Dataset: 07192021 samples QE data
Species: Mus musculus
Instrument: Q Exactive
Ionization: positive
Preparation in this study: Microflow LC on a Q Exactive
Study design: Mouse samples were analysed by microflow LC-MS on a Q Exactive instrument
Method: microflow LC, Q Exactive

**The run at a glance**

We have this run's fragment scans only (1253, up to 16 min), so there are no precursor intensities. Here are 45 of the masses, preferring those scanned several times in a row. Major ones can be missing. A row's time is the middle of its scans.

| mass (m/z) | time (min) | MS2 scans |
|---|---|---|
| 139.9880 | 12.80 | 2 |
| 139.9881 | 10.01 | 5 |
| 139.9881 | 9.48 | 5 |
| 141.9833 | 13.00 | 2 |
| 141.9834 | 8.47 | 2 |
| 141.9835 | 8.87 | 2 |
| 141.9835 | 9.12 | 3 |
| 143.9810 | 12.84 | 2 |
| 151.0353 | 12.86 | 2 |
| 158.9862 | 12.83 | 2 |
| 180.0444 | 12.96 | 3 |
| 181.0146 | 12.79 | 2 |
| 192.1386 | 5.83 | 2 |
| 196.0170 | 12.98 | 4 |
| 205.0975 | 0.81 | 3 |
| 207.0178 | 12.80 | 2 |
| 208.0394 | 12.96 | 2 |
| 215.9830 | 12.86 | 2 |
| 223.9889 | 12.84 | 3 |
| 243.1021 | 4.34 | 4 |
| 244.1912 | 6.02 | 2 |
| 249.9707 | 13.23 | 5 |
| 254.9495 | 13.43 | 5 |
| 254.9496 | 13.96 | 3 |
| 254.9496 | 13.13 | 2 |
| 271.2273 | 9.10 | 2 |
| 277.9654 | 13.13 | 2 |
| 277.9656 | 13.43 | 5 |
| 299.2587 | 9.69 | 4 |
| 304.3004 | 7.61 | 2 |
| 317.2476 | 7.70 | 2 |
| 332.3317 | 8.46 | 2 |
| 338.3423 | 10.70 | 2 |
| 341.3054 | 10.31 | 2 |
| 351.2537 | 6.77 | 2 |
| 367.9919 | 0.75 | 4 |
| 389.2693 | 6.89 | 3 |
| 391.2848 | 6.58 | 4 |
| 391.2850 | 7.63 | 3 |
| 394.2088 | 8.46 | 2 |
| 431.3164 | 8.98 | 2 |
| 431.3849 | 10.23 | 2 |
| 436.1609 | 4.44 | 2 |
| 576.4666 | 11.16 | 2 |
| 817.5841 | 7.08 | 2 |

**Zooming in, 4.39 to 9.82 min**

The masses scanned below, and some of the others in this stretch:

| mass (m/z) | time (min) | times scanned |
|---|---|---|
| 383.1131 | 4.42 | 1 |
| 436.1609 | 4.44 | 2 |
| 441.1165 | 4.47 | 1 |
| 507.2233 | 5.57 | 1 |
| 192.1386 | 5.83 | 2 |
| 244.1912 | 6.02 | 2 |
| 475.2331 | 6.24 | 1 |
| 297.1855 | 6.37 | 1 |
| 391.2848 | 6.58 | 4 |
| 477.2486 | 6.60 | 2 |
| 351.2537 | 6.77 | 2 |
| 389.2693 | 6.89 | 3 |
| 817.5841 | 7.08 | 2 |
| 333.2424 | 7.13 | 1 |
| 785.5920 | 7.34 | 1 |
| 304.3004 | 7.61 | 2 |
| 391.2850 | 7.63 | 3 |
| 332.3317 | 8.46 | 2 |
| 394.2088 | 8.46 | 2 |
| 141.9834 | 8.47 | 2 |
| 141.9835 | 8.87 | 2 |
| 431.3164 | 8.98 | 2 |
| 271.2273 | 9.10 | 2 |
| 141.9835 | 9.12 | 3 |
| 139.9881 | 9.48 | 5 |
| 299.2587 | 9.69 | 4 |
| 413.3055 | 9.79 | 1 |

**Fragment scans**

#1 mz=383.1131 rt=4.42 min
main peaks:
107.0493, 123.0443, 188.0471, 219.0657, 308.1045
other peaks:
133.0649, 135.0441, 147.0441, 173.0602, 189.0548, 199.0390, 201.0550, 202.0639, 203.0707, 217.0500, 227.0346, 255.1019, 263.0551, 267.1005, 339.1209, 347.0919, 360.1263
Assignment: Best ion formula, uncertain: C21H19O7+.
Peak assignments:
  107.0493: C7H7O+
  123.0443: C7H7O2+
  133.0649: C9H9O+
  135.0441: C8H7O2+
  147.0441: C9H7O2+
  173.0602: C11H9O2+
  188.0471: C11H8O3+•
  189.0548: C11H9O3+
  199.0390: C12H7O3+
  201.0550: C12H9O3+
  203.0707: C12H11O3+
  217.0500: C12H9O4+
  219.0657: C12H11O4+
  227.0346: C13H7O4+
  255.1019: C16H15O3+
  263.0551: C13H11O6+
  308.1045: C19H16O4+•
  347.0919: C21H15O5+ (2 H2O lost)

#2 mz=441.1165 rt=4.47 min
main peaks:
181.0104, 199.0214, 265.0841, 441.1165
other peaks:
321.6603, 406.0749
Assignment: Ion C21H22NaO9+, likely [M+Na]+ of C21H22O9; structure open.
Peak assignments:
  181.0104: C6H6NaO5+
  199.0214: C6H8NaO6+
  265.0841: C15H14NaO3+
  441.1165: C21H22NaO9+ (precursor)
Candidates for C21H22O9 [M+Na]+, with the chance of each:
  Equol 4'-O-glucuronide, O=C(O)C1OC(Oc2ccc(C3COc4cc(O)ccc4C3)cc2)C(O)C(O)C1O: 0.12
  Equol 7-O-glucuronide, O=C(O)C1OC(Oc2ccc3c(c2)OCC(c2ccc(O)cc2)C3)C(O)C(O)C1O: 0.10
  not listed: 0.78

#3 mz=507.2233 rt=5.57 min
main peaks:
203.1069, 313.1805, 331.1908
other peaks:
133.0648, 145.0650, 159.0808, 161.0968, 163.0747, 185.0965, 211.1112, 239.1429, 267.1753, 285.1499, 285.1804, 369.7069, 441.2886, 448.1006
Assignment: Ion formula C26H35O10+; adduct and structure open.
Peak assignments:
  145.0650: C10H9O+
  159.0808: C11H11O+
  185.0965: C13H13O+
  203.1069: C13H15O2+
  267.1753: C19H23O+
  313.1805: C20H25O3+
  331.1908: C20H27O4+

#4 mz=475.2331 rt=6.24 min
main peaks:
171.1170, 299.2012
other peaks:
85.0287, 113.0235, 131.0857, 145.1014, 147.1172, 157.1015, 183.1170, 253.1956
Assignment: Ion C26H35O8+, likely [M+H]+ of C26H34O8; structure open.
Peak assignments:
  85.0287: C4H5O2+
  131.0857: C10H11+
  145.1014: C11H13+
  157.1015: C12H13+
  171.1170: C13H15+
  183.1170: C14H15+
  253.1956: C19H25+
  299.2012: C20H27O2+

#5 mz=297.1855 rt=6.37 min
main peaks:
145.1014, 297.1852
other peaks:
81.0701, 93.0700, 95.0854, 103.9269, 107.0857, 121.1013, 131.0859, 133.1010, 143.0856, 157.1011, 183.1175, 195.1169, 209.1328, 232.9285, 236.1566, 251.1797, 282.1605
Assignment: Ion formula C20H25O2+; adduct and structure open. Likely class: Prenol lipids.
Peak assignments:
  81.0701: C6H9+
  93.0700: C7H9+
  95.0854: C7H11+
  107.0857: C8H11+
  121.1013: C9H13+
  131.0859: C10H11+
  133.1010: C10H13+
  143.0856: C11H11+
  145.1014: C11H13+
  157.1011: C12H13+
  183.1175: C14H15+
  195.1169: C15H15+
  209.1328: C16H17+ (C4H8O2 lost)
  236.1566: C18H20+•
  251.1797: C19H23+ (CH2O2 lost)
  297.1852: C20H25O2+ (precursor)

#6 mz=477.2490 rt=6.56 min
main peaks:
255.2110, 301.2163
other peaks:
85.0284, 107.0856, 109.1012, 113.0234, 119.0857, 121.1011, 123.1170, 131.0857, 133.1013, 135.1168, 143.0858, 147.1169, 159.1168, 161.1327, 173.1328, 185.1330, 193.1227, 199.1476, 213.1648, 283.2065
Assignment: Ion formula C26H37O8+; adduct and structure open.
Peak assignments:
  85.0284: C4H5O2+
  107.0856: C8H11+
  109.1012: C8H13+
  113.0234: C5H5O3+
  121.1011: C9H13+
  123.1170: C9H15+
  131.0857: C10H11+
  133.1013: C10H13+
  135.1168: C10H15+
  143.0858: C11H11+
  147.1169: C11H15+
  159.1168: C12H15+
  161.1327: C12H17+
  173.1328: C13H17+
  185.1330: C14H17+
  193.1227: C12H17O2+
  199.1476: C15H19+
  213.1648: C16H21+
  255.2110: C19H27+
  283.2065: C20H27O+
  301.2163: C20H29O2+

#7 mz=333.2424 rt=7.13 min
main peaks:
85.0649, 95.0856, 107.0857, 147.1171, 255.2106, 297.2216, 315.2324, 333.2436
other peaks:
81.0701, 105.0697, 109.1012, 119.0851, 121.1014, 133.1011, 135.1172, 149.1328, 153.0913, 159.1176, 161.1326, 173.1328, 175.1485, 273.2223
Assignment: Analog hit: Deoxycholic acid | CC(CCC(=O)O)C1CCC2C3CCC4CC(O)CCC4(C)C3CC(O)C12C | [M+H-H2O]+ | delta -42.0470 | -C3H6. That gives C21H33O3+. The formula is firmer than the structure.
Peak assignments:
  81.0701: C6H9+
  85.0649: C5H9O+
  95.0856: C7H11+
  105.0697: C8H9+
  107.0857: C8H11+
  109.1012: C8H13+
  119.0851: C9H11+
  121.1014: C9H13+
  133.1011: C10H13+
  135.1172: C10H15+
  147.1171: C11H15+
  149.1328: C11H17+
  159.1176: C12H15+
  161.1326: C12H17+
  173.1328: C13H17+
  175.1485: C13H19+
  297.2216: C21H29O+ (2 H2O lost)
  315.2324: C21H31O2+ (H2O lost)
  333.2436: C21H33O3+ (precursor)

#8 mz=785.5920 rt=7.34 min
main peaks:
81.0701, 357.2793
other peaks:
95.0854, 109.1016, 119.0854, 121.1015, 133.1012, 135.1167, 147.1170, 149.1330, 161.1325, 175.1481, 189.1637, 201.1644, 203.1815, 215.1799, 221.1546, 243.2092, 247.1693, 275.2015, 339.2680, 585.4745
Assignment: Ion formula C48H81O8+; adduct and structure open. Likely class: Steroids and steroid derivatives.
Peak assignments:
  81.0701: C6H9+
  95.0854: C7H11+
  119.0854: C9H11+
  121.1015: C9H13+
  133.1012: C10H13+
  135.1167: C10H15+
  147.1170: C11H15+
  149.1330: C11H17+
  161.1325: C12H17+
  175.1481: C13H19+
  189.1637: C14H21+
  201.1644: C15H21+
  215.1799: C16H23+
  221.1546: C14H21O2+
  247.1693: C16H23O2+
  275.2015: C18H27O2+
  339.2680: C24H35O+
  357.2793: C24H37O2+

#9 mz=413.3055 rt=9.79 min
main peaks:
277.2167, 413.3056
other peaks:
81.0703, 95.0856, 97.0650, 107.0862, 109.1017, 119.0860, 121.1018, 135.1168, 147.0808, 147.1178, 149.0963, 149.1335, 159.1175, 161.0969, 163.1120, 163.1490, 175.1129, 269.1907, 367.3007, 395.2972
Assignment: Ion formula C27H41O3+; adduct and structure open. Likely class: Steroids and steroid derivatives.
Peak assignments:
  81.0703: C6H9+
  95.0856: C7H11+
  97.0650: C6H9O+
  107.0862: C8H11+
  109.1017: C8H13+
  119.0860: C9H11+
  121.1018: C9H13+
  135.1168: C10H15+
  147.0808: C10H11O+
  147.1178: C11H15+
  149.0963: C10H13O+
  149.1335: C11H17+
  159.1175: C12H15+
  161.0969: C11H13O+
  163.1120: C11H15O+
  163.1490: C12H19+
  175.1129: C12H15O+
  269.1907: C19H25O+
  277.2167: C18H29O2+
  367.3007: C26H39O+ (CH2O2 lost)
  413.3056: C27H41O3+ (precursor)

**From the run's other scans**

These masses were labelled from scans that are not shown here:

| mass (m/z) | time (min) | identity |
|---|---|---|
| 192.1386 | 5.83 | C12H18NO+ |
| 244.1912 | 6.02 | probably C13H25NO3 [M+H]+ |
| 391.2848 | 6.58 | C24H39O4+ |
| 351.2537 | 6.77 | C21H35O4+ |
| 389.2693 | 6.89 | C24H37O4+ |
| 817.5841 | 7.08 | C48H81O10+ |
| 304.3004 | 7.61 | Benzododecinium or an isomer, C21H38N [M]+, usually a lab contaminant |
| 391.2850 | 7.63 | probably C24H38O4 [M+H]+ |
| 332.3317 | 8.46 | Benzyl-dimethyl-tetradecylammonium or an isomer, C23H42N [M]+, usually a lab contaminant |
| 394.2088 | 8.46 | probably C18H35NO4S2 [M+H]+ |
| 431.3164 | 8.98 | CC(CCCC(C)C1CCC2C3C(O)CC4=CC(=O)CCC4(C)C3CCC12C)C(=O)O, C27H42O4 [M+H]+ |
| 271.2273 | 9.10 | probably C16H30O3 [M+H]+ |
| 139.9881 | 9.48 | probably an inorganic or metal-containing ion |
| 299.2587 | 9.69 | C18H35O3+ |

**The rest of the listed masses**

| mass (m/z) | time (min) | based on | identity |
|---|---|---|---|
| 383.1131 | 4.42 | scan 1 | tentatively C21H19O7+ |
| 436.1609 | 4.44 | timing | probably [M+NH4]+ of the molecule that gives 441.1165 (C21H22O9) |
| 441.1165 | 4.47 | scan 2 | probably C21H22O9 [M+Na]+ |
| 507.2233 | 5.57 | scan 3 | C26H35O10+ |
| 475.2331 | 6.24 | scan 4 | probably C26H34O8 [M+H]+ |
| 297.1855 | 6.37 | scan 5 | C20H25O2+ |
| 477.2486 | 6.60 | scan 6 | C26H37O8+ |
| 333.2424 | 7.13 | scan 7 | C21H33O3+ |
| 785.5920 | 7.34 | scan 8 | C48H81O8+ |
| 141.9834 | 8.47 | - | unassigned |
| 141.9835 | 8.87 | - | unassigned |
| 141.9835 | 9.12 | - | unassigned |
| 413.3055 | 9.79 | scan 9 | C27H41O3+ |

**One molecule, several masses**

- At 4.47 min, 2 masses probably come from one molecule, C21H22O9: 441.1165 [M+Na]+ and 436.1609 [M+NH4]+.